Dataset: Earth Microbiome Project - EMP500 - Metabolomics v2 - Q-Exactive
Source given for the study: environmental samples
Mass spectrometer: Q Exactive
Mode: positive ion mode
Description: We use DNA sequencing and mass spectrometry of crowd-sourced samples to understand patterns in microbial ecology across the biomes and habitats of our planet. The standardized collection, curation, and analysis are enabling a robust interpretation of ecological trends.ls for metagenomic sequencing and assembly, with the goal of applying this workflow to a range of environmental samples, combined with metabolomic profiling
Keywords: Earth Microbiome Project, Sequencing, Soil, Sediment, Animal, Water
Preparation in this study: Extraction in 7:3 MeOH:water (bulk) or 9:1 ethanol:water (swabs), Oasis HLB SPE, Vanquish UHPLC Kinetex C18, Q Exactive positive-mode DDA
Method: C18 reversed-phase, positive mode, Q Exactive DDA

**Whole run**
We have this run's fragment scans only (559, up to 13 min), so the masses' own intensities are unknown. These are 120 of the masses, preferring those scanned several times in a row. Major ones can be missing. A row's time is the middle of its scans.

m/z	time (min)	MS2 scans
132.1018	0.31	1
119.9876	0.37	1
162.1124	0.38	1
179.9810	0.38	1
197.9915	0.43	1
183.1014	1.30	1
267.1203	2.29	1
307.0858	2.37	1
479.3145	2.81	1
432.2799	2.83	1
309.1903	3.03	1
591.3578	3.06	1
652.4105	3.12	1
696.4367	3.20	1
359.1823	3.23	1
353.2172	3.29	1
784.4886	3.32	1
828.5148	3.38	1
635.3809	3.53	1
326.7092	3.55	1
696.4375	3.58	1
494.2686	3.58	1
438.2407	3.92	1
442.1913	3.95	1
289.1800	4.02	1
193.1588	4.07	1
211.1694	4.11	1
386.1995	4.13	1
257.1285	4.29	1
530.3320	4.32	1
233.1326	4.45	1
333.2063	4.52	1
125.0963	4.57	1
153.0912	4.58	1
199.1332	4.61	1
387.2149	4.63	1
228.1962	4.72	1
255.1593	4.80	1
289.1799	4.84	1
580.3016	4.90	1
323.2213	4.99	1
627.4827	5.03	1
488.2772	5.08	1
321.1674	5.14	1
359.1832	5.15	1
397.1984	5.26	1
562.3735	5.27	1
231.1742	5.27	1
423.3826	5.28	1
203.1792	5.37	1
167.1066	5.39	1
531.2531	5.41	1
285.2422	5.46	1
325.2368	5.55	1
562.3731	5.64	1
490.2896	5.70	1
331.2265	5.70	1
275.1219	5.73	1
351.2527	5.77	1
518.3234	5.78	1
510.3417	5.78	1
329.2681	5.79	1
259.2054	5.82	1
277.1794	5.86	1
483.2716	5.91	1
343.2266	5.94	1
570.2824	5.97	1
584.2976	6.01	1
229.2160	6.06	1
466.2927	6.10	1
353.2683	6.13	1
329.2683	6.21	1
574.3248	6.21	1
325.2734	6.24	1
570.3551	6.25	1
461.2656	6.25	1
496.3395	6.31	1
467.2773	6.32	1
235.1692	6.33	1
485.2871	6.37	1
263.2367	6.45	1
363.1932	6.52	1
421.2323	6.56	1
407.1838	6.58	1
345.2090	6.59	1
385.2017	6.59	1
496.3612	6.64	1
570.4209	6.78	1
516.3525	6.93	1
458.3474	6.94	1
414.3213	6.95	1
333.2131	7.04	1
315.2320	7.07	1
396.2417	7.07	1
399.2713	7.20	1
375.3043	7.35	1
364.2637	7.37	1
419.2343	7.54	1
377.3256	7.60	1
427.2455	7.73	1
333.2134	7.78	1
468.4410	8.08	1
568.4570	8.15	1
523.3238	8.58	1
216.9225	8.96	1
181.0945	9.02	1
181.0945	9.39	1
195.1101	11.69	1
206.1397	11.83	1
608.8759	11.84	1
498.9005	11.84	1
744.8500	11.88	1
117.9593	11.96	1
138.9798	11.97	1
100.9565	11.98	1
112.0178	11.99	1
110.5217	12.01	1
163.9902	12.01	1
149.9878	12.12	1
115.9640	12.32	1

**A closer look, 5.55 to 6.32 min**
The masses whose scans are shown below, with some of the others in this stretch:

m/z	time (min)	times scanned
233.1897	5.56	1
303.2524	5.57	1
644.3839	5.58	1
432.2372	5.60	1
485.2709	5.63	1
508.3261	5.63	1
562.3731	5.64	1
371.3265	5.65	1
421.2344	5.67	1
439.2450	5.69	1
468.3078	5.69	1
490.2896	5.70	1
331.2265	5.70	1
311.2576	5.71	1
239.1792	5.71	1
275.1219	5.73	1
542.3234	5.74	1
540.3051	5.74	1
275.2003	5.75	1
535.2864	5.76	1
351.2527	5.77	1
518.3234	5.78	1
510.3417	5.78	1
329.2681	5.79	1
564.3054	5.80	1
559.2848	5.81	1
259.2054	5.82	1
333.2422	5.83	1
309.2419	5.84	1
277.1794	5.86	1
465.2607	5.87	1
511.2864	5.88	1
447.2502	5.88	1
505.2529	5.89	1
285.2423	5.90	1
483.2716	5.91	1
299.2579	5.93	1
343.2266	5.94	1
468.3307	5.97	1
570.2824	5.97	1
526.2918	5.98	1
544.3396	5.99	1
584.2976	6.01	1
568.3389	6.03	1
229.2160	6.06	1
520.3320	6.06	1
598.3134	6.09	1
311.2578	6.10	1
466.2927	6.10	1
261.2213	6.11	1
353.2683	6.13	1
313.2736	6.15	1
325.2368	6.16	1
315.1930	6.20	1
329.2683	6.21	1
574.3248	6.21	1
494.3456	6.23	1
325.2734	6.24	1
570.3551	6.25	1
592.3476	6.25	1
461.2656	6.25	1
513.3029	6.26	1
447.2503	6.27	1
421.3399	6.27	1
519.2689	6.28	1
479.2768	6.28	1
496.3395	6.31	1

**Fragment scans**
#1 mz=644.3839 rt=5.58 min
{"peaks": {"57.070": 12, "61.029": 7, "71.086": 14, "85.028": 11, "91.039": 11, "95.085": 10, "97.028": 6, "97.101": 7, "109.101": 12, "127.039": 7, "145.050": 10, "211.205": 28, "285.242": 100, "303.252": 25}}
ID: Tentative composition C29H58NO14+.
Peak assignments: 303.252 = C17H35O4+ | 285.242 = C17H33O3+ | 211.205 = C14H27O+ | 145.050 = C6H9O4+ | 127.039 = C6H7O3+ | 109.101 = C8H13+ | 97.101 = C7H13+ | 97.028 = C5H5O2+ | 95.085 = C7H11+ | 91.039 = C3H7O3+ | 85.028 = C4H5O2+ | 71.086 = C5H11+ | 61.029 = C2H5O2+ | 57.070 = C4H9+

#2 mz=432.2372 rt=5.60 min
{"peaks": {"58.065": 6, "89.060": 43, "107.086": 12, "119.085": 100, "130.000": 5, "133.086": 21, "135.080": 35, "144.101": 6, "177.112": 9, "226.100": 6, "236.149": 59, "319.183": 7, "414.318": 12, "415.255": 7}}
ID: Tentative composition C24H34NO6+. This scan alone may not settle the call.
Peak assignments: 236.149 = C10H22NO5+ (loss of C14H12O) | 135.080 = C9H11O+ | 119.085 = C9H11+ | 107.086 = C8H11+

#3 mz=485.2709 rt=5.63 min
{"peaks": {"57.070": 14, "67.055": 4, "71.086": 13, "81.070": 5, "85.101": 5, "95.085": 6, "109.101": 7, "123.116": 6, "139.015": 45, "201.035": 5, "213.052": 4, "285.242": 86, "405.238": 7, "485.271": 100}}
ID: Fragments with one fitting formula: 123.116 C9H15+, 109.101 C8H13+, 95.085 C7H11+, 85.101 C6H13+, 81.070 C6H9+, 71.086 C5H11+, 57.070 C4H9+.

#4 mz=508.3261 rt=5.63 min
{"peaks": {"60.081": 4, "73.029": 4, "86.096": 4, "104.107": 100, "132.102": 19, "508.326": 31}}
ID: Likely CCC=CCC=CCC=CCC=CCC=CCC(=O)OCC(O)COC(OCC[N+](C)(C)C)C(=O)[O-] or a close isomer (C28H45NO7, [M+H]+).
Peak assignments: 508.326 = C28H46NO7+ precursor | 132.102 = C6H14NO2+ | 104.107 = C5H14NO+ | 60.081 = C3H10N+

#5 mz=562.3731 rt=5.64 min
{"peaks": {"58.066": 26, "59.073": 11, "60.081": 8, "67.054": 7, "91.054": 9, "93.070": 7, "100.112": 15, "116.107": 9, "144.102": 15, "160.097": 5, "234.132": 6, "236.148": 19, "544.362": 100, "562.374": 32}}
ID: Ion formula C32H52NO7+; adduct and structure open.
Peak assignments: 562.374 = C32H52NO7+ precursor | 544.362 = C32H50NO6+ (loss of H2O) | 236.148 = C10H22NO5+ | 160.097 = C7H14NO3+ | 144.102 = C7H14NO2+ | 116.107 = C6H14NO+ | 100.112 = C6H14N+ | 93.070 = C7H9+ | 91.054 = C7H7+ | 67.054 = C5H7+ | 60.081 = C3H10N+ | 58.066 = C3H8N+

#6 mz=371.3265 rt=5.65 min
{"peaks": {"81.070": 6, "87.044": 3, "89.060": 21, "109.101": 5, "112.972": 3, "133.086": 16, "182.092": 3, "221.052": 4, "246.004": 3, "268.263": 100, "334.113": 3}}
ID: Tentative composition C21H43N2O3+. This scan alone may not settle the call.
Peak assignments: 268.263 = C17H34NO+ (loss of C4H9NO2) | 109.101 = C8H13+ | 81.070 = C6H9+

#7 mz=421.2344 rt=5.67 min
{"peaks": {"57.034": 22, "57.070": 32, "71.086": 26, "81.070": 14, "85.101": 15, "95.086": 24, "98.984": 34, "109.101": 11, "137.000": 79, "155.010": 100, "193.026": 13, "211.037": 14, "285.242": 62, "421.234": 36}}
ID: Likely the lipid LPG 14:0 (C20H41O9P, [M+H-2H2O]+).
Peak assignments: 421.234 = C20H38O7P+ precursor | 285.242 = C17H33O3+ (loss of C3H5O4P) | 211.037 = C6H12O6P+ | 193.026 = C6H10O5P+ | 155.010 = C3H8O5P+ | 137.000 = C3H6O4P+ | 109.101 = C8H13+ | 98.984 = H4O4P+ | 95.086 = C7H11+ | 85.101 = C6H13+ | 81.070 = C6H9+ | 71.086 = C5H11+ | 57.070 = C4H9+ | 57.034 = C3H5O+

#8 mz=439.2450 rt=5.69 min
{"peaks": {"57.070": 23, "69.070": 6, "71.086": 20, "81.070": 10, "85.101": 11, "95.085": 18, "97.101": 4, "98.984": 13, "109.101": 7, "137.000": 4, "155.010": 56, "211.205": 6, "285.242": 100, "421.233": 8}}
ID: Appears at about the same time as scan 7, and the two masses fit one molecule, C20H41O9P, as [M+H-2H2O]+ there and [M+H-H2O]+ here. So this ion is probably C20H40O8P+.
Peak assignments: 285.242 = C17H33O3+ (loss of C3H7O5P) | 211.205 = C14H27O+ | 155.010 = C3H8O5P+ | 137.000 = C3H6O4P+ | 109.101 = C8H13+ | 98.984 = H4O4P+ | 97.101 = C7H13+ | 95.085 = C7H11+ | 85.101 = C6H13+ | 81.070 = C6H9+ | 71.086 = C5H11+ | 69.070 = C5H9+ | 57.070 = C4H9+

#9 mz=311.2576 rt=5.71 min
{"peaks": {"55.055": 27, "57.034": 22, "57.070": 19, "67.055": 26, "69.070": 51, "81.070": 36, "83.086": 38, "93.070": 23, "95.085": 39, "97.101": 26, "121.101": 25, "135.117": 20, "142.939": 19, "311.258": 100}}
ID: A weak lead: MG 16:1, C19H36O4, [M+H-H2O]+.
Peak assignments: 311.258 = C19H35O3+ precursor | 135.117 = C10H15+ (loss of C9H20O3) | 121.101 = C9H13+ (loss of C10H22O3) | 97.101 = C7H13+ | 95.085 = C7H11+ | 93.070 = C7H9+ | 83.086 = C6H11+ | 81.070 = C6H9+ | 69.070 = C5H9+ | 67.055 = C5H7+ | 57.070 = C4H9+ | 57.034 = C3H5O+ | 55.055 = C4H7+

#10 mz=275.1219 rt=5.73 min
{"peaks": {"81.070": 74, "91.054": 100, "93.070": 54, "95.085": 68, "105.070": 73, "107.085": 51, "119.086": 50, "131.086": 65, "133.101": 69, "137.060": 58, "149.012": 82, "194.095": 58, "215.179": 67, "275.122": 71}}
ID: Fragments with one fitting formula: 133.101 C10H13+, 131.086 C10H11+, 119.086 C9H11+, 107.085 C8H11+, 105.070 C8H9+, 95.085 C7H11+, 93.070 C7H9+, 91.054 C7H7+, 81.070 C6H9+.

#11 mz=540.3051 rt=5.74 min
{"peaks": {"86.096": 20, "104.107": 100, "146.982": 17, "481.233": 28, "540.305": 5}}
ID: Likely formula C26H48NO7P ([M+Na]+, ion C26H48NNaO7P+). Likely class: Glycerophospholipids.
Peak assignments: 540.305 = C26H48NNaO7P+ precursor | 481.233 = C23H39NaO7P+ (loss of C3H9N) | 146.982 = C2H5NaO4P+ | 104.107 = C5H14NO+ | 86.096 = C5H12N+

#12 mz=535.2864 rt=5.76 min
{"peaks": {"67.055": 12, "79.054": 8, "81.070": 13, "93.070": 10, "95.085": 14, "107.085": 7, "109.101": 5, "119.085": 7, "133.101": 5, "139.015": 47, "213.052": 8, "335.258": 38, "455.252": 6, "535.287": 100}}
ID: Tentative formulas, best first: C27H44NaO9+, score 0.20. Fragments with one fitting formula: 133.101 C10H13+, 119.085 C9H11+, 109.101 C8H13+, 107.085 C8H11+, 95.085 C7H11+, 93.070 C7H9+, 81.070 C6H9+, 79.054 C6H7+, 67.055 C5H7+.

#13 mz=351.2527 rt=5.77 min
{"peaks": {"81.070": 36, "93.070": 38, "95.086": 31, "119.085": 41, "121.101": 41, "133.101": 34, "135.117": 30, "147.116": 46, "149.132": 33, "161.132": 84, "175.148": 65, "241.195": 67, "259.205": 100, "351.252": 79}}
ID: Likely the lipid MG 18:4 (C21H34O4, [M+H]+).
Peak assignments: 351.252 = C21H35O4+ precursor | 259.205 = C18H27O+ (loss of C3H8O3) | 241.195 = C18H25+ | 175.148 = C13H19+ (loss of C8H16O4) | 161.132 = C12H17+ (loss of C9H18O4) | 149.132 = C11H17+ | 147.116 = C11H15+ | 135.117 = C10H15+ | 133.101 = C10H13+ | 121.101 = C9H13+ | 119.085 = C9H11+ | 95.086 = C7H11+ | 93.070 = C7H9+ | 81.070 = C6H9+

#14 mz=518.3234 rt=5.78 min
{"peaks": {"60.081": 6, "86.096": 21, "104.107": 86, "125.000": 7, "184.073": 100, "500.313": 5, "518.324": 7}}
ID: Appears at about the same time as scan 11, and the two masses fit one molecule, C26H48NO7P, as [M+Na]+ there and [M+H]+ here. lysophosphatidylcholine; LPC 18:3; C26H48NO7P; [M+H]+. The chain is known only by its carbons and double bonds.
Peak assignments: 518.324 = C26H49NO7P+ precursor | 500.313 = C26H47NO6P+ (loss of H2O) | 184.073 = C5H15NO4P+ | 125.000 = C2H6O4P+ | 104.107 = C5H14NO+ | 86.096 = C5H12N+ | 60.081 = C3H10N+

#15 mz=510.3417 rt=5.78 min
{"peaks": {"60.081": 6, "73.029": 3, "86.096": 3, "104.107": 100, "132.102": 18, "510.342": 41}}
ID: Tentatively LDGCC 18:4, CCC=CCC=CCC=CCC=CCCCCC(=O)OCC(O)COC(OCC[N+](C)(C)C)C(=O)[O-] or a related isomer (C28H47NO7, [M+H]+). Likely class: Fatty Acyls.
Peak assignments: 510.342 = C28H48NO7+ precursor | 132.102 = C6H14NO2+ | 104.107 = C5H14NO+ | 60.081 = C3H10N+

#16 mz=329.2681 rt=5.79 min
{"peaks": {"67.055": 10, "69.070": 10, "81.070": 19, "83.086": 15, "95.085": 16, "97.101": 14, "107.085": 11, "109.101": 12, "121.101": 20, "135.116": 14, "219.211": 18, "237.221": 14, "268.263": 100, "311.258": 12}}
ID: Ion formula C19H37O4+; adduct and structure open. Likely class: Glycerolipids.
Peak assignments: 311.258 = C19H35O3+ (loss of H2O) | 237.221 = C16H29O+ (loss of C3H8O3) | 219.211 = C16H27+ | 135.116 = C10H15+ | 121.101 = C9H13+ | 109.101 = C8H13+ | 107.085 = C8H11+ | 97.101 = C7H13+ | 95.085 = C7H11+ | 83.086 = C6H11+ | 81.070 = C6H9+ | 69.070 = C5H9+ | 67.055 = C5H7+

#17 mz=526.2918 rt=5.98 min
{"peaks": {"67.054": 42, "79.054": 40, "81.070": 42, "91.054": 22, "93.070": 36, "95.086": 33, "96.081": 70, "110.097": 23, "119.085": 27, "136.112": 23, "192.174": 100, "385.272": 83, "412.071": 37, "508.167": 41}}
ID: LPE 22:6, C27H44NO7P, [M+H]+; lysophosphatidylethanolamine by its class-specific fragments.
Peak assignments: 192.174 = C13H22N+ | 136.112 = C9H14N+ | 119.085 = C9H11+ | 110.097 = C7H12N+ | 96.081 = C6H10N+ | 95.086 = C7H11+ | 93.070 = C7H9+ | 91.054 = C7H7+ | 81.070 = C6H9+ | 79.054 = C6H7+ | 67.054 = C5H7+

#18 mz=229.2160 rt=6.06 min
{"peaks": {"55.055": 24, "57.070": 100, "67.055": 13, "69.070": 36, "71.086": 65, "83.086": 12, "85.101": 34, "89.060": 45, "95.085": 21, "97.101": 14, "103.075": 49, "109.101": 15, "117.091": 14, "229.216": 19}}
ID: Tentative: Myristic acid (C14H28O2, [M+H]+), CCCCCCCCCCCCCC(=O)O, or a close isomer. Could also be FA 14:0.
Peak assignments: 229.216 = C14H29O2+ precursor | 103.075 = C5H11O2+ (loss of C9H18) | 97.101 = C7H13+ (loss of C7H16O2) | 95.085 = C7H11+ | 85.101 = C6H13+ (loss of C8H16O2) | 83.086 = C6H11+ (loss of C8H18O2) | 71.086 = C5H11+ (loss of C9H18O2) | 69.070 = C5H9+ (loss of C9H20O2) | 57.070 = C4H9+ (loss of C10H20O2) | 55.055 = C4H7+ (loss of C10H22O2)

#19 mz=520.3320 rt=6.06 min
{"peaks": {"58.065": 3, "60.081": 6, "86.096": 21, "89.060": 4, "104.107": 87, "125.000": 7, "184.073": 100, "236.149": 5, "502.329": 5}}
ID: Fragments with one fitting formula: 104.107 C5H14NO+, 86.096 C5H12N+, 60.081 C3H10N+.

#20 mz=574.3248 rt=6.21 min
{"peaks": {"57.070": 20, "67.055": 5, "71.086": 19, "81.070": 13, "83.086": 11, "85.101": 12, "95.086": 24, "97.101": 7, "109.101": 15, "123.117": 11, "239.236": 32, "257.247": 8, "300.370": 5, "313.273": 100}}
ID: A weak lead: SQMG 16:0, C25H48O11S, [M+NH4]+.
Peak assignments: 313.273 = C19H37O3+ | 257.247 = C16H33O2+ | 239.236 = C16H31O+ | 123.117 = C9H15+ | 109.101 = C8H13+ | 97.101 = C7H13+ | 95.086 = C7H11+ | 85.101 = C6H13+ | 83.086 = C6H11+ | 81.070 = C6H9+ | 71.086 = C5H11+ | 67.055 = C5H7+ | 57.070 = C4H9+

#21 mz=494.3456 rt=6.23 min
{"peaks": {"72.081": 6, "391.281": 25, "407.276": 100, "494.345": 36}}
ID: Tentative composition C26H49NNaO6+. This scan alone may not settle the call.
Peak assignments: 494.345 = C26H49NNaO6+ precursor | 407.276 = C22H40NaO5+ (loss of C4H9NO) | 391.281 = C22H40NaO4+ (loss of C4H9NO2) | 72.081 = C4H10N+

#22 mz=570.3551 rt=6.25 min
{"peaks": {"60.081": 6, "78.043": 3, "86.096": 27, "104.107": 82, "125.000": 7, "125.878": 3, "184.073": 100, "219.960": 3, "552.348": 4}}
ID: lysophosphatidylcholine; LPC 22:5; C30H52NO7P; [M+H]+.
Peak assignments: 184.073 = C5H15NO4P+ | 125.000 = C2H6O4P+ | 104.107 = C5H14NO+ | 86.096 = C5H12N+ | 60.081 = C3H10N+

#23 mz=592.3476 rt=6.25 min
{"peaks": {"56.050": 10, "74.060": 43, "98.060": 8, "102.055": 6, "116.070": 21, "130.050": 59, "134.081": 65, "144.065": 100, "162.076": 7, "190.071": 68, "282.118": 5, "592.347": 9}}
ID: Tentative formulas, best first: C32H50NO9+, score 0.82. Assuming C32H50NO9+: fragments: 282.118 C10H20NO8+, 190.071 C7H12NO5+, 162.076 C6H12NO4+.

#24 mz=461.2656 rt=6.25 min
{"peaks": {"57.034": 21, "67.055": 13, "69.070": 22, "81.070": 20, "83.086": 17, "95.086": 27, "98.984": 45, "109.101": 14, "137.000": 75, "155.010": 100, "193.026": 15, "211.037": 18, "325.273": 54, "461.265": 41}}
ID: Tentative formulas, best first: C23H42O7P+, score 0.79. If right, neutral C23H41O7P, [M+H]+. Assuming C23H42O7P+: assigned product ions: 325.273 C20H37O3+, 211.037 C6H12O6P+, 193.026 C6H10O5P+, 155.010 C3H8O5P+, 137.000 C3H6O4P+, 109.101 C8H13+, 98.984 H4O4P+, 95.086 C7H11+, 83.086 C6H11+, 81.070 C6H9+, 69.070 C5H9+, 67.055 C5H7+, 57.034 C3H5O+.

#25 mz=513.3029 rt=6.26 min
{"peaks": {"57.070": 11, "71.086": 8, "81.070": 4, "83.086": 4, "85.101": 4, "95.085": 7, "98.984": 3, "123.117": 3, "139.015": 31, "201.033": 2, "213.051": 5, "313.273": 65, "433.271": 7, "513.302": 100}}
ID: Tentative formulas, best first: C25H46NaO9+, score 0.22. Fragments with one fitting formula: 95.085 C7H11+, 85.101 C6H13+, 83.086 C6H11+, 81.070 C6H9+, 71.086 C5H11+, 57.070 C4H9+.

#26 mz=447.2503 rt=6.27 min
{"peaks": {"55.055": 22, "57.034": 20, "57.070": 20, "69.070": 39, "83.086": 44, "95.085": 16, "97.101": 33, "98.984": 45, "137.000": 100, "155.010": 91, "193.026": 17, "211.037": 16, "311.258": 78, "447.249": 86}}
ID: Tentative composition C27H36NaO4+. Another ion of the same compound would help confirm this.
Peak assignments: 447.249 = C27H36NaO4+ precursor | 211.037 = C11H8NaO3+ | 193.026 = C11H6NaO2+ | 97.101 = C7H13+ | 95.085 = C7H11+ | 83.086 = C6H11+ | 69.070 = C5H9+ | 57.070 = C4H9+ | 57.034 = C3H5O+ | 55.055 = C4H7+

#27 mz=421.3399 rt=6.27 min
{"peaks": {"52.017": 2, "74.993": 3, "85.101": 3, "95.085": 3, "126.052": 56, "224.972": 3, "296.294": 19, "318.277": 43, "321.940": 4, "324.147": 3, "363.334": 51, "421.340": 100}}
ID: Likely pendecamaine, CCCCCCCCCCCCCCCC(=O)NCCC[N+](C)(C)CC(=O)[O-] or a close isomer (C23H46N2O3, [M+Na]+).
Peak assignments: 421.340 = C23H46N2NaO3+ precursor | 363.334 = C21H44N2NaO+ (loss of C2H2O2) | 318.277 = C19H37NNaO+ (loss of C4H9NO2) | 296.294 = C19H38NO+ (loss of C4H8NNaO2) | 126.052 = C4H9NNaO2+ | 95.085 = C7H11+ | 85.101 = C6H13+

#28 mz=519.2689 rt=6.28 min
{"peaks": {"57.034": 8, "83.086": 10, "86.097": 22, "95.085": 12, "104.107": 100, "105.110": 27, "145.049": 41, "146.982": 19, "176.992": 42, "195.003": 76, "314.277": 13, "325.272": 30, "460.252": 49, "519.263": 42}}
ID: Fragments with one fitting formula: 145.049 C6H9O4+, 104.107 C5H14NO+, 95.085 C7H11+, 86.097 C5H12N+, 83.086 C6H11+, 57.034 C3H5O+.

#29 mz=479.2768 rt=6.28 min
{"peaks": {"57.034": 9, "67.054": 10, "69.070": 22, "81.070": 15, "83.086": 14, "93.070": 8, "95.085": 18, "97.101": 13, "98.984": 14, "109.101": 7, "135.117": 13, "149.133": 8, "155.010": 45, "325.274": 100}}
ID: Ion formula C23H44O8P+; adduct and structure open. Likely class: Glycerophospholipids.
Peak assignments: 325.274 = C20H37O3+ (loss of C3H7O5P) | 155.010 = C3H8O5P+ | 149.133 = C11H17+ | 135.117 = C10H15+ | 109.101 = C8H13+ | 98.984 = H4O4P+ | 97.101 = C7H13+ | 95.085 = C7H11+ | 93.070 = C7H9+ | 83.086 = C6H11+ | 81.070 = C6H9+ | 69.070 = C5H9+ | 67.054 = C5H7+ | 57.034 = C3H5O+

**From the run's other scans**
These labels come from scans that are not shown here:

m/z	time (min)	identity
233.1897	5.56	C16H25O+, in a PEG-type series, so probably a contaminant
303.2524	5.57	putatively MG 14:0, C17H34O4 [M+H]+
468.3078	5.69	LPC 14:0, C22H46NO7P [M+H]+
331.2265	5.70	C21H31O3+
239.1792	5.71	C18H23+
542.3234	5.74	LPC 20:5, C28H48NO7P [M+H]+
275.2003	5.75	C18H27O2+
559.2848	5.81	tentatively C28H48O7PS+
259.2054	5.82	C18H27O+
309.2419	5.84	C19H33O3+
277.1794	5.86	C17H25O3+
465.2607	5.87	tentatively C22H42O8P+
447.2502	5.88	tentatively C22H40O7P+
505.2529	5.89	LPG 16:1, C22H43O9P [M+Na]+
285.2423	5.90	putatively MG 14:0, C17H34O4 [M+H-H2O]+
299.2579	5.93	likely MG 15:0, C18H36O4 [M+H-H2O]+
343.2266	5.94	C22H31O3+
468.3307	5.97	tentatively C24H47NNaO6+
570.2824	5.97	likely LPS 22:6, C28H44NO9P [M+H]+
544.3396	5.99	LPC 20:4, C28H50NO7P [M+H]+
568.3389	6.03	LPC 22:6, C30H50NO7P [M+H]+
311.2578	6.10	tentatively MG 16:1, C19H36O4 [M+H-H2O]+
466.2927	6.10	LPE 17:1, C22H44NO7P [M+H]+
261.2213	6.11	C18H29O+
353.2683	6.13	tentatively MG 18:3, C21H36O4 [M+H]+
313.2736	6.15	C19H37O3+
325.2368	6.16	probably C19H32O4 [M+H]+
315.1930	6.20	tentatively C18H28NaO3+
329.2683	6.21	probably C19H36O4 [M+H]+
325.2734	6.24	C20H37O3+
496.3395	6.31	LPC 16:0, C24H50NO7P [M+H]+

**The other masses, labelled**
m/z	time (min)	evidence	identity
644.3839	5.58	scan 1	tentatively C29H58NO14+
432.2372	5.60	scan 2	tentatively C24H34NO6+
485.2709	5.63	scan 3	unassigned
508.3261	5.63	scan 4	likely CCC=CCC=CCC=CCC=CCC=CCC(=O)OCC(O)COC(OCC[N+](C)(C)C)C(=O)[O-] or an isomer, C28H45NO7 [M+H]+
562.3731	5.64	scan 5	C32H52NO7+
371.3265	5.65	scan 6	tentatively C21H43N2O3+
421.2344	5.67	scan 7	likely LPG 14:0, C20H41O9P [M+H-2H2O]+
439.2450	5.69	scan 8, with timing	probably [M+H-H2O]+ of the molecule that gives 421.2344 (likely LPG 14:0)
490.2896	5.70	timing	probably [M+Na]+ of the molecule that gives 468.3078 (LPC 14:0)
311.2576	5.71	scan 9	tentatively MG 16:1, C19H36O4 [M+H-H2O]+
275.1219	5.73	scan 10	unassigned
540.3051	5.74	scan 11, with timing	probably [M+Na]+ of the molecule that gives 518.3234 (LPC 18:3)
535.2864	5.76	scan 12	unassigned
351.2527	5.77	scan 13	likely MG 18:4, C21H34O4 [M+H]+
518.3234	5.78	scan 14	LPC 18:3, C26H48NO7P [M+H]+
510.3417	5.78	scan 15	tentatively LDGCC 18:4 or an isomer, C28H47NO7 [M+H]+
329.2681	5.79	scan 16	C19H37O4+
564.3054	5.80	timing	probably [M+Na]+ of the molecule that gives 542.3234 (LPC 20:5)
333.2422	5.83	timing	probably [M+H-H2O]+ of the molecule that gives 351.2527 (likely MG 18:4)
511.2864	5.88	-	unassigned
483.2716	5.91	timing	probably [M+H]+ of the molecule that gives 505.2529 (LPG 16:1)
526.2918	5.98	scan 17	LPE 22:6, C27H44NO7P [M+H]+
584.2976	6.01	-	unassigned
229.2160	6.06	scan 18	tentatively Myristic acid or an isomer, C14H28O2 [M+H]+
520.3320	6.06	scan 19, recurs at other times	unassigned (perhaps background, or a peak's tail)
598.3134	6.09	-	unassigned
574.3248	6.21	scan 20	tentatively SQMG 16:0, C25H48O11S [M+NH4]+
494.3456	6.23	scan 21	tentatively C26H49NNaO6+
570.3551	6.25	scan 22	LPC 22:5, C30H52NO7P [M+H]+
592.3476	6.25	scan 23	unassigned
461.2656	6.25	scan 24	unassigned
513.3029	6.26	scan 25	unassigned
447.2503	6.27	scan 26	tentatively C27H36NaO4+
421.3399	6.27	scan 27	likely pendecamaine or an isomer, C23H46N2O3 [M+Na]+, usually a lab contaminant
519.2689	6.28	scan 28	unassigned
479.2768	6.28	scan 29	C23H44O8P+

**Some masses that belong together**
- At 5.67 min, 2 masses probably come from one molecule, likely LPG 14:0 (C20H41O9P): 421.2344 [M+H-2H2O]+ and 439.2450 [M+H-H2O]+.
- At 5.69 min, 2 masses probably come from one molecule, LPC 14:0 (C22H46NO7P): 468.3078 [M+H]+ and 490.2896 [M+Na]+.
- At 5.74 min, 2 masses probably come from one molecule, LPC 20:5 (C28H48NO7P): 542.3234 [M+H]+ and 564.3054 [M+Na]+.
- At 5.77 min, 2 masses probably come from one molecule, likely MG 18:4 (C21H34O4): 351.2527 [M+H]+ and 333.2422 [M+H-H2O]+.
- At 5.78 min, 2 masses probably come from one molecule, LPC 18:3 (C26H48NO7P): 518.3234 [M+H]+ and 540.3051 [M+Na]+.
- At 5.89 min, 2 masses probably come from one molecule, LPG 16:1 (C22H43O9P): 505.2529 [M+Na]+ and 483.2716 [M+H]+.